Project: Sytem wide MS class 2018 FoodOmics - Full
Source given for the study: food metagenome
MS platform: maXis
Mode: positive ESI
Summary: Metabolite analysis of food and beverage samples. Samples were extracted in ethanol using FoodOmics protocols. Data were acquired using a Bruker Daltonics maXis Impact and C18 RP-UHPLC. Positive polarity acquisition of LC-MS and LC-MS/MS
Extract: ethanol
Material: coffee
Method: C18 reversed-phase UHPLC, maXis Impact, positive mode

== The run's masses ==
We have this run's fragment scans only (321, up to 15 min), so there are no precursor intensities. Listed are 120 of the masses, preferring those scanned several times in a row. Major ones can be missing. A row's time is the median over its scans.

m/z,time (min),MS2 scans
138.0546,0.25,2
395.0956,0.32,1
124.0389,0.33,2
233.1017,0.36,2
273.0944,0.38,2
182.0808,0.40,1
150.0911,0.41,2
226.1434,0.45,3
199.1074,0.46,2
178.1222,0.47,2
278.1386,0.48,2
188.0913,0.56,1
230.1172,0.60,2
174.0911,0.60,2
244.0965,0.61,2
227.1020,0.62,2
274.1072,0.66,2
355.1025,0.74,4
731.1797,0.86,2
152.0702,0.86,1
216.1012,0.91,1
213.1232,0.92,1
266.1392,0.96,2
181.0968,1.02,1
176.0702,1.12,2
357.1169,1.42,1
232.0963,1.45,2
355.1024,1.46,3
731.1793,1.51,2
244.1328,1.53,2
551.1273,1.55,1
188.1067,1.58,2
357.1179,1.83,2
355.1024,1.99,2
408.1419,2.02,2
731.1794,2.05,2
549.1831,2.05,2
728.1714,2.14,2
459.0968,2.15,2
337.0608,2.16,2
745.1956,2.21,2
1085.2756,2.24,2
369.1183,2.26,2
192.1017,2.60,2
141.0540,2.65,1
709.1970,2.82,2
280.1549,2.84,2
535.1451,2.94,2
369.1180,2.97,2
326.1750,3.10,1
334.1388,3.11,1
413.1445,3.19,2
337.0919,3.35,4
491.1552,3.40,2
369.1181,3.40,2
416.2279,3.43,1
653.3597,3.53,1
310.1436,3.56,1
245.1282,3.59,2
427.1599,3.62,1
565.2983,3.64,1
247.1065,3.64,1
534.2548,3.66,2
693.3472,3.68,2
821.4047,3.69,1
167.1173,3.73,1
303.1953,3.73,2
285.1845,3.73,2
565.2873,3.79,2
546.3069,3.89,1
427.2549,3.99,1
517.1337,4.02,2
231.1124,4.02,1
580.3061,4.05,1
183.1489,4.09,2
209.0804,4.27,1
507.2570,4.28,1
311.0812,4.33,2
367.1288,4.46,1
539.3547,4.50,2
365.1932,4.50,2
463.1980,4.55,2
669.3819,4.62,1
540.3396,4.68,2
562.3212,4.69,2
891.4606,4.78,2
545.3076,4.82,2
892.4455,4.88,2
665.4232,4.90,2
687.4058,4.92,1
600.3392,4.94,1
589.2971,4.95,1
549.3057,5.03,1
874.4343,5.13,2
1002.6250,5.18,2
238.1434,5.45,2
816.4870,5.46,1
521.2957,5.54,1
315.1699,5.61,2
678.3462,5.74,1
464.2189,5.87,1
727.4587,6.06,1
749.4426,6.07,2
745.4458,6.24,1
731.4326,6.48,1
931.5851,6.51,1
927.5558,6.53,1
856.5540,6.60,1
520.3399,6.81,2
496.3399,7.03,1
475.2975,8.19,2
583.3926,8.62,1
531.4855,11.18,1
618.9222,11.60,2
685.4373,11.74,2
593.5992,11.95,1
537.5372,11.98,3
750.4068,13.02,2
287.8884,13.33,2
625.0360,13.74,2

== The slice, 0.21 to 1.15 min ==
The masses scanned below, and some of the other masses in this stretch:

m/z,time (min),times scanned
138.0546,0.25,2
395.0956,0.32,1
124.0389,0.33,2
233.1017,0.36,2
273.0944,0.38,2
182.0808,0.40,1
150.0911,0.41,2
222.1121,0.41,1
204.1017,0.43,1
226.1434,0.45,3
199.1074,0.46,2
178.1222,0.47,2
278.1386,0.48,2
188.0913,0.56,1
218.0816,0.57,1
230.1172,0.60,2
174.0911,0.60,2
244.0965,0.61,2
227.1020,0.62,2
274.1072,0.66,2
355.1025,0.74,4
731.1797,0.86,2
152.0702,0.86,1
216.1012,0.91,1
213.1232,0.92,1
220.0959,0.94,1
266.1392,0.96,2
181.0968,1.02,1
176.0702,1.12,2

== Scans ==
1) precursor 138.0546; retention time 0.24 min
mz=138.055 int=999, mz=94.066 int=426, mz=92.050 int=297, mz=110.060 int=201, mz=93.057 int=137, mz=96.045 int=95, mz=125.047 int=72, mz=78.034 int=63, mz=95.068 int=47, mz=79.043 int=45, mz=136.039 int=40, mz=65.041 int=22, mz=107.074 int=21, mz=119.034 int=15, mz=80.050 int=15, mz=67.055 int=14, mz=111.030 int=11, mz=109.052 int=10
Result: The ion is C7H8NO2+. (p = 1.00). Class: Pyridines and derivatives.
Assigned peaks: 78.034 C5H4N+ (C2H4O2 lost); 92.050 C6H6N+ (CH2O2 lost); 93.057 C6H7N+•; 94.066 C6H8N+ (CO2 lost); 96.045 C5H6NO+ (C2H2O lost); 110.060 C6H8NO+ (CO lost); 125.047 C6H7NO2+•; 138.055 C7H8NO2+ precursor

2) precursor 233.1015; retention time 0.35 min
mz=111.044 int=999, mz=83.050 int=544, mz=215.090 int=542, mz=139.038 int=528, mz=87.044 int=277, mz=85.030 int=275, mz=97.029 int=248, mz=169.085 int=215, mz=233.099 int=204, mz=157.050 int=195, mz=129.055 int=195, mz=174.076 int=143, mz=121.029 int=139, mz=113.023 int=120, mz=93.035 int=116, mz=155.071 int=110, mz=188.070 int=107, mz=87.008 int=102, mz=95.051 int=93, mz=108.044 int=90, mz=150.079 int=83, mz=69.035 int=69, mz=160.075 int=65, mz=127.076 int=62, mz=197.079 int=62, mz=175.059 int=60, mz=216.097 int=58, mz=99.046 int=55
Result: Ion C10H17O6+, likely [M+H]+ of C10H16O6; structure open. (p = 0.87).
Candidates for C10H16O6 [M+H]+, with the chance of each: CC(O)C1OC(=O)C(O)C2OC(C)(C)OC12: 0.07; CC1(C)OC2CC(O)(C(=O)O)CC(O)C2O1 (in silico): 0.04; something else: 0.89
Assigned peaks: 83.050 C5H7O+ (C5H10O5 lost); 87.008 C3H3O3+ (C7H14O3 lost); 87.044 C4H7O2+ (C6H10O4 lost); 97.029 C5H5O2+ (C5H12O4 lost); 111.044 C6H7O2+ (C4H10O4 lost); 113.023 C5H5O3+ (C5H12O3 lost); 121.029 C7H5O2+; 127.076 C7H11O2+ (C3H6O4 lost); 129.055 C6H9O3+ (C4H8O3 lost); 139.038 C7H7O3+; 155.071 C8H11O3+ (C2H6O3 lost); 157.050 C7H9O4+ (C3H8O2 lost); 169.085 C9H13O3+ (CH2O2 + H2O lost); 175.059 C7H11O5+ (C3H6O lost); 215.090 C10H15O5+ (H2O lost); 233.099 C10H17O6+ precursor

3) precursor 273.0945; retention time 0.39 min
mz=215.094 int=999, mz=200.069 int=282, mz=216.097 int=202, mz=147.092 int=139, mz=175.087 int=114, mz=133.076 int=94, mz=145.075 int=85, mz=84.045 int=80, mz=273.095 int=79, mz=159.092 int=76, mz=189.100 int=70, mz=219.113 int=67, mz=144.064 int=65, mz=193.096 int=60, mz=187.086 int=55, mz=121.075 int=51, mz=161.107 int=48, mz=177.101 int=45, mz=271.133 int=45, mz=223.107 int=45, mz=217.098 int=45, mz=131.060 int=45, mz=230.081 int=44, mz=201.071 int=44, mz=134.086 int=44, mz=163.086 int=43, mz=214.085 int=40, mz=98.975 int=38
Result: Small ions: 145.075 C9H9N2+, 121.075 C7H9N2+, 84.045 C4H6NO+.

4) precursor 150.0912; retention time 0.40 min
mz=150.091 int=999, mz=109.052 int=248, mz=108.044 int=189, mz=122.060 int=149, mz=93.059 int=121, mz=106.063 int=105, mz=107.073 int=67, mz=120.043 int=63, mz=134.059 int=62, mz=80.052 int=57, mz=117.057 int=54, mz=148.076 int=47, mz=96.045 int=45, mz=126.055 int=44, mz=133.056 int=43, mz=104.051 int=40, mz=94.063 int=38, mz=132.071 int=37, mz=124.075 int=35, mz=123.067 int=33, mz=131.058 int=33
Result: The ion is C9H12NO+. (p = 0.99).
Assigned peaks: 96.045 C5H6NO+ (C4H6 lost); 107.073 C7H9N+•; 108.044 C6H6NO+ (C3H6 lost); 109.052 C6H7NO+•; 117.057 C8H7N+•; 120.043 C7H6NO+ (C2H6 lost); 122.060 C7H8NO+ (C2H4 lost); 123.067 C7H9NO+•; 124.075 C7H10NO+ (C2H2 lost); 134.059 C8H8NO+ (CH4 lost); 150.091 C9H12NO+ precursor

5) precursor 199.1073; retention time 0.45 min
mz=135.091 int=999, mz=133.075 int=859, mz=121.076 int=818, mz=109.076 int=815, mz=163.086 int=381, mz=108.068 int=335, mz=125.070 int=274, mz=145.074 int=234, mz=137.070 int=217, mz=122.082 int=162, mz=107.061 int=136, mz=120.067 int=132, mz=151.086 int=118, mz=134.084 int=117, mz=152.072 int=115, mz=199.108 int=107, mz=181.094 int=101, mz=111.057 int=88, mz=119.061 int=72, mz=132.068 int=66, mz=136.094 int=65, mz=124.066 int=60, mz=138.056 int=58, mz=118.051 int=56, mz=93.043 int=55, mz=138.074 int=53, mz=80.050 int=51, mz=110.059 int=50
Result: Ion C9H15N2O3+, likely [M+H]+ of C9H14N2O3; structure open. (p = 0.99). Class: Diazines.
Candidates for C9H14N2O3 [M+H]+, with the chance of each: 2-Methyl-3-(2',3',4'-trihydroxybutyl)pyrazine, Cc1nccnc1CC(O)C(O)CO: 0.36; 4-(6-methylpyrazin-2-yl)butane-1,2,3-triol, Cc1cncc(CC(O)C(O)CO)n1: 0.17; something else: 0.47
Assigned peaks: 80.050 C5H6N+ (C4H9NO3 lost); 108.068 C6H8N2+•; 109.076 C6H9N2+ (C3H6O3 lost); 110.059 C6H8NO+ (C3H7NO2 lost); 121.076 C7H9N2+ (C2H6O3 lost); 125.070 C6H9N2O+ (C3H6O2 lost); 133.075 C8H9N2+; 134.084 C8H10N2+•; 135.091 C8H11N2+ (CH2O2 + H2O lost); 137.070 C7H9N2O+ (C2H6O2 lost); 151.086 C8H11N2O+ (CH4O2 lost); 163.086 C9H11N2O+ (2 H2O lost); 199.108 C9H15N2O3+ precursor

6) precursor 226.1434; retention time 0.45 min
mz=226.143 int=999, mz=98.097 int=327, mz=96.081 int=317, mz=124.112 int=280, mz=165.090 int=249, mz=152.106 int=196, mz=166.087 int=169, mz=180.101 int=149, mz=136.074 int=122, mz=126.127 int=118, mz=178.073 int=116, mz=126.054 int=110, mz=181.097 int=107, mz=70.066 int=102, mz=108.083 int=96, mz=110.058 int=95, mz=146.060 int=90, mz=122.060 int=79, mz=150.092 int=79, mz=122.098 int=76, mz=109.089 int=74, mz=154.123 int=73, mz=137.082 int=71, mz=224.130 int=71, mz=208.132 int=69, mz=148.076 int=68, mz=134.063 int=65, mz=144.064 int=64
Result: The ion is C12H20NO3+. (p = 0.97).
Assigned peaks: 96.081 C6H10N+ (C6H10O3 lost); 98.097 C6H12N+ (C6H8O3 lost); 122.060 C7H8NO+ (C5H12O2 lost); 124.112 C8H14N+ (C4H6O3 lost); 126.054 C6H8NO2+ (C6H12O lost); 126.127 C8H16N+ (C4H4O3 lost); 146.060 C9H8NO+; 148.076 C9H10NO+; 150.092 C9H12NO+ (C3H8O2 lost); 152.106 C9H14NO+ (C3H6O2 lost); 154.123 C9H16NO+ (C3H4O2 lost); 165.090 C10H13O2+ (C2H7NO lost); 180.101 C10H14NO2+ (C2H6O lost); 208.132 C12H18NO2+ (H2O lost); 226.143 C12H20NO3+ precursor

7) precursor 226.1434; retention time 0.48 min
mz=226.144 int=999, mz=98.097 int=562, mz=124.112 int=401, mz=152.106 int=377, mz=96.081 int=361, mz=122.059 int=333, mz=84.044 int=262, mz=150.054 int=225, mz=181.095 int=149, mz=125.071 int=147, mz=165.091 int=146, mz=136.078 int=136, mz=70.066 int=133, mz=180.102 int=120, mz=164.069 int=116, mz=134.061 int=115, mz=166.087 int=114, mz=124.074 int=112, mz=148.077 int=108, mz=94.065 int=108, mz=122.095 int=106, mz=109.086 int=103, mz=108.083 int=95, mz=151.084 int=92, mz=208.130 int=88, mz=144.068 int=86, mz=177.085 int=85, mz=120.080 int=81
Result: The ion is C12H20NO3+. (p = 0.97).
Assigned peaks: 70.066 C4H8N+ (C8H12O3 lost); 84.044 C4H6NO+ (C8H14O2 lost); 94.065 C6H8N+ (C6H12O3 lost); 96.081 C6H10N+ (C6H10O3 lost); 98.097 C6H12N+ (C6H8O3 lost); 120.080 C8H10N+ (C4H10O3 lost); 122.059 C7H8NO+ (C5H12O2 lost); 122.095 C8H12N+ (C4H8O3 lost); 124.112 C8H14N+ (C4H6O3 lost); 152.106 C9H14NO+ (C3H6O2 lost); 165.091 C10H13O2+ (C2H7NO lost); 180.102 C10H14NO2+ (C2H6O lost); 226.144 C12H20NO3+ precursor

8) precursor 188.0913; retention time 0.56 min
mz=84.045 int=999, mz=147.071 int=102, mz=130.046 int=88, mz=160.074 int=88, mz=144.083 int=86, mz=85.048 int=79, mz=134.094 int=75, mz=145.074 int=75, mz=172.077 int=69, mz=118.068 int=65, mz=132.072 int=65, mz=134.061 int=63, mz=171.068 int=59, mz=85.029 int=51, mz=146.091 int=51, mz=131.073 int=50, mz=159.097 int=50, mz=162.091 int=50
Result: Ion C8H14NO4+, likely [M+H]+ of C8H13NO4; structure open. (p = 0.75).
Assigned peaks: 84.045 C4H6NO+ (C4H8O3 lost); 85.029 C4H5O2+ (C4H9NO2 lost)

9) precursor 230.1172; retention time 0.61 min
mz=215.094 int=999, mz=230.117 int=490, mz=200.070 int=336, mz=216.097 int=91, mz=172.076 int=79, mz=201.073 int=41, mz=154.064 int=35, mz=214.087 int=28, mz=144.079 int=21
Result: Ion C14H16NO2+, likely [M+H]+ of C14H15NO2; structure open. (p = 0.98).
Assigned peaks: 172.076 C11H10NO+ (C3H6O lost); 200.070 C12H10NO2+ (C2H6 lost); 215.094 C13H13NO2+•; 230.117 C14H16NO2+ precursor

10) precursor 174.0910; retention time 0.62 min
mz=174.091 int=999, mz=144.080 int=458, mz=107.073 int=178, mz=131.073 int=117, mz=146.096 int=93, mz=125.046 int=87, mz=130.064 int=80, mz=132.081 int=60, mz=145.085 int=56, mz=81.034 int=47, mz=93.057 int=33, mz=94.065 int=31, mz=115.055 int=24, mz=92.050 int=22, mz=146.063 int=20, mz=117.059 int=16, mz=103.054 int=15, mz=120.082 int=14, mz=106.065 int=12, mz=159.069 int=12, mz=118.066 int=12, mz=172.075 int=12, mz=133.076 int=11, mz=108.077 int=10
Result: The ion is C11H12NO+. (p = 0.99).
Assigned peaks: 81.034 C5H5O+ (C6H7N lost); 92.050 C6H6N+ (C5H6O lost); 94.065 C6H8N+ (C5H4O lost); 107.073 C7H9N+•; 115.055 C9H7+ (C2H5NO lost); 131.073 C9H9N+•; 132.081 C9H10N+ (C2H2O lost); 144.080 C10H10N+ (CH2O lost); 146.096 C10H12N+ (CO lost); 174.091 C11H12NO+ precursor

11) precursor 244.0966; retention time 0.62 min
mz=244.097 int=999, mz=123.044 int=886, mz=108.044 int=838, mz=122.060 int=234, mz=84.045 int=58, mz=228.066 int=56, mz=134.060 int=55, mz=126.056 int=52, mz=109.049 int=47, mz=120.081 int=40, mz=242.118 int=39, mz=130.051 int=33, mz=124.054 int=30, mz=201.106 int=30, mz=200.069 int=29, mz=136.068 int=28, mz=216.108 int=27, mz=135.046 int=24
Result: Ion C14H14NO3+, likely [M+H]+ of C14H13NO3; structure open. (p = 0.81).
Assigned peaks: 84.045 C4H6NO+ (C10H8O2 lost); 108.044 C6H6NO+ (C8H8O2 lost); 120.081 C8H10N+ (C6H4O3 lost); 122.060 C7H8NO+ (C7H6O2 lost); 123.044 C7H7O2+ (C7H7NO lost); 134.060 C8H8NO+ (C6H6O2 lost); 228.066 C13H10NO3+ (CH4 lost); 244.097 C14H14NO3+ precursor

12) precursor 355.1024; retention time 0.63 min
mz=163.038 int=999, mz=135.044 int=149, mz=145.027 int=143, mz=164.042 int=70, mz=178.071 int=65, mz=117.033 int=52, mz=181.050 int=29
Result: C16H18O9, seen as [M+H]+. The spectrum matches Chlorogenic Acid, O=C(C=Cc1ccc(O)c(O)c1)OC1CC(O)(C(=O)O)CC(O)C1O (MSI level 2). The isomer Cryptochlorogenic acid (O=C(C=Cc1ccc(O)c(O)c1)OC1C(O)CC(O)(C(=O)O)CC1O) fits about as well. (Organic oxygen compounds / Organooxygen compounds).
Assigned peaks: 117.033 C8H5O+; 135.044 C8H7O2+; 145.027 C9H5O2+; 163.038 C9H7O3+ (C7H12O6 lost)

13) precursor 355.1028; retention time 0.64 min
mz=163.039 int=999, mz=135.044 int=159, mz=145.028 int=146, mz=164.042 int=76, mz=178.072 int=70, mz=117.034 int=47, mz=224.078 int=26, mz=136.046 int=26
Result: [M+H]+, C16H18O9, O=C(C=Cc1ccc(O)c(O)c1)OC1CC(O)(C(=O)O)CC(O)C1O, Chlorogenic Acid [level 2] The isomer Cryptochlorogenic acid (O=C(C=Cc1ccc(O)c(O)c1)OC1C(O)CC(O)(C(=O)O)CC1O) fits about as well. (Organooxygen compounds).
Assigned peaks: 117.034 C8H5O+; 135.044 C8H7O2+; 145.028 C9H5O2+; 163.039 C9H7O3+ (C7H12O6 lost)

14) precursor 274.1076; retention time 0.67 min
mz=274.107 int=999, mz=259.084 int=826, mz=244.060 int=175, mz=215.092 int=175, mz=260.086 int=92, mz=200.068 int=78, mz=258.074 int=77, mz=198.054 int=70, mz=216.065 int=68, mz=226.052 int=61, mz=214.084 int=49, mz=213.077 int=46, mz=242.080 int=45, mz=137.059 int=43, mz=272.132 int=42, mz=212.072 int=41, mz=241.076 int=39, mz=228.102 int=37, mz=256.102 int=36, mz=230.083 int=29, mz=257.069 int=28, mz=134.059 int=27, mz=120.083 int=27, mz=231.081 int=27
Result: Ion C15H16NO4+, likely [M+H]+ of C15H15NO4; structure open. (p = 0.96).
Assigned peaks: 137.059 C8H9O2+ (C7H7NO2 lost); 198.054 C12H8NO2+ (C3H8O2 lost); 216.065 C12H10NO3+ (C3H6O lost); 228.102 C14H14NO2+ (CH2O2 lost); 242.080 C14H12NO3+ (CH4O lost); 244.060 C13H10NO4+ (C2H6 lost); 258.074 C14H12NO4+ (CH4 lost); 259.084 C14H13NO4+•; 274.107 C15H16NO4+ precursor

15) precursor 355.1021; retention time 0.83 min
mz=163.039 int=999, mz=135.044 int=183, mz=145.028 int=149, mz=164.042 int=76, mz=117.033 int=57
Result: [M+H]+, C16H18O9, O=C(C=Cc1ccc(O)c(O)c1)OC1CC(O)(C(=O)O)CC(O)C1O, Chlorogenic Acid [level 2] Could also be Cryptochlorogenic acid (O=C(C=Cc1ccc(O)c(O)c1)OC1C(O)CC(O)(C(=O)O)CC1O). Compound class: Organooxygen compounds.
Assigned peaks: 117.033 C8H5O+; 135.044 C8H7O2+; 145.028 C9H5O2+; 163.039 C9H7O3+ (C7H12O6 lost)

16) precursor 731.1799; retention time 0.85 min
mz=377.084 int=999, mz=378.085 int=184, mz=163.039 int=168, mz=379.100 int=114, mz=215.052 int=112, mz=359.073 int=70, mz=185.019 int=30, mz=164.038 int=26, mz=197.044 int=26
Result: The ion is C32H36NaO18+. (p = 1.00). Class: Organooxygen compounds.
Assigned peaks: 163.039 C9H7O3+; 215.052 C7H12NaO6+; 359.073 C16H16NaO8+

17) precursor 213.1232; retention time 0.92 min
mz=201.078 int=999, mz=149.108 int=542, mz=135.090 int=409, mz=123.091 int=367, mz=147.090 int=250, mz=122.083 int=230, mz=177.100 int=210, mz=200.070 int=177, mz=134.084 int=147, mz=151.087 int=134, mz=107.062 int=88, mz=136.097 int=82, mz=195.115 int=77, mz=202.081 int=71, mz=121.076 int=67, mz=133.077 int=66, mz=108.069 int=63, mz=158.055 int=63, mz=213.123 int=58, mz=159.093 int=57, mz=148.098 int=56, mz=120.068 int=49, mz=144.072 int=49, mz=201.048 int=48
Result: The ion is C10H17N2O3+. A better scan would help confirm this.

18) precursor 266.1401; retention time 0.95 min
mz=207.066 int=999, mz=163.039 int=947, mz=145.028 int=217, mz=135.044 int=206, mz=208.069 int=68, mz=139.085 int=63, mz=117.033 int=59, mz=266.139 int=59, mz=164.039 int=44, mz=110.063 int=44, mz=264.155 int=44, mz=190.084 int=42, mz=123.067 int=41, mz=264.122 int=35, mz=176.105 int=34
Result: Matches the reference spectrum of Caffeoylcholine. Formula C14H20NO4, ion [M]+, structure C[N+](C)(C)CCOC(=O)C=Cc1ccc(O)c(O)c1.
Assigned peaks: 117.033 C8H5O+ (C6H15NO3 lost); 135.044 C8H7O2+ from *C=Cc1ccc(O)c(O)c1; 145.028 C9H5O2+; 163.039 C9H7O3+ caffeoyl acylium; 266.139 C14H20NO4+ precursor

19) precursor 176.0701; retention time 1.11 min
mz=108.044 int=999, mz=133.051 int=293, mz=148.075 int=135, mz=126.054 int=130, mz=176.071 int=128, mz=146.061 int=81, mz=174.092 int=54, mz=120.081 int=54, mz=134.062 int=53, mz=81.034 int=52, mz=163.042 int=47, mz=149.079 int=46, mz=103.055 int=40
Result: Ion C10H10NO2+, likely [M+H]+ of C10H9NO2; structure open. (p = 0.95).
Candidates for C10H9NO2 [M+H]+, with the chance of each: Oc1ccc(Cc2ccco2)nc1 (in silico): 0.17; something else: 0.83
Assigned peaks: 81.034 C5H5O+ (C5H5NO lost); 108.044 C6H6NO+ (C4H4O lost); 120.081 C8H10N+ (C2O2 lost); 133.051 C8H7NO+•; 148.075 C9H10NO+ (CO lost); 176.071 C10H10NO2+ precursor

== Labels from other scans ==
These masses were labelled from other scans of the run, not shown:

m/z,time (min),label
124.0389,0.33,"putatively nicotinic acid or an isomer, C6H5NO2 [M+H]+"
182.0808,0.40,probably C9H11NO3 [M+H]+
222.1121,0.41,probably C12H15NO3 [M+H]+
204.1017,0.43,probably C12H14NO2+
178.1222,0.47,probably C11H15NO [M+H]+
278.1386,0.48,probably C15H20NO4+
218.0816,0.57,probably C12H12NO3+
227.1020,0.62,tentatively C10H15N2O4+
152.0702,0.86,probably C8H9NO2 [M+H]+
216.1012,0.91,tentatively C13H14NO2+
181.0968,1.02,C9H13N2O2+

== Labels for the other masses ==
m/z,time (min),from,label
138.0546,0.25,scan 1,C7H8NO2+
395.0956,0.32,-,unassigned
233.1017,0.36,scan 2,probably C10H16O6 [M+H]+
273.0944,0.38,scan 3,unassigned
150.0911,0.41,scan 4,C9H12NO+
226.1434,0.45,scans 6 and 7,C12H20NO3+
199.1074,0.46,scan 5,probably C9H14N2O3 [M+H]+
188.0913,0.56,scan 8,probably C8H13NO4 [M+H]+
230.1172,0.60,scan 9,probably C14H15NO2 [M+H]+
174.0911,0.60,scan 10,C11H12NO+
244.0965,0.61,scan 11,probably C14H13NO3 [M+H]+
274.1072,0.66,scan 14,probably C15H15NO4 [M+H]+
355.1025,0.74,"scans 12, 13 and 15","putatively Chlorogenic Acid or an isomer, C16H18O9 [M+H]+"
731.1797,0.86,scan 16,C32H36NaO18+
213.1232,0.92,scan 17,probably C10H17N2O3+
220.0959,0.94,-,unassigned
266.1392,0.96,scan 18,"putatively Caffeoylcholine, C14H20NO4 [M]+"
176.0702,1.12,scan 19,probably C10H9NO2 [M+H]+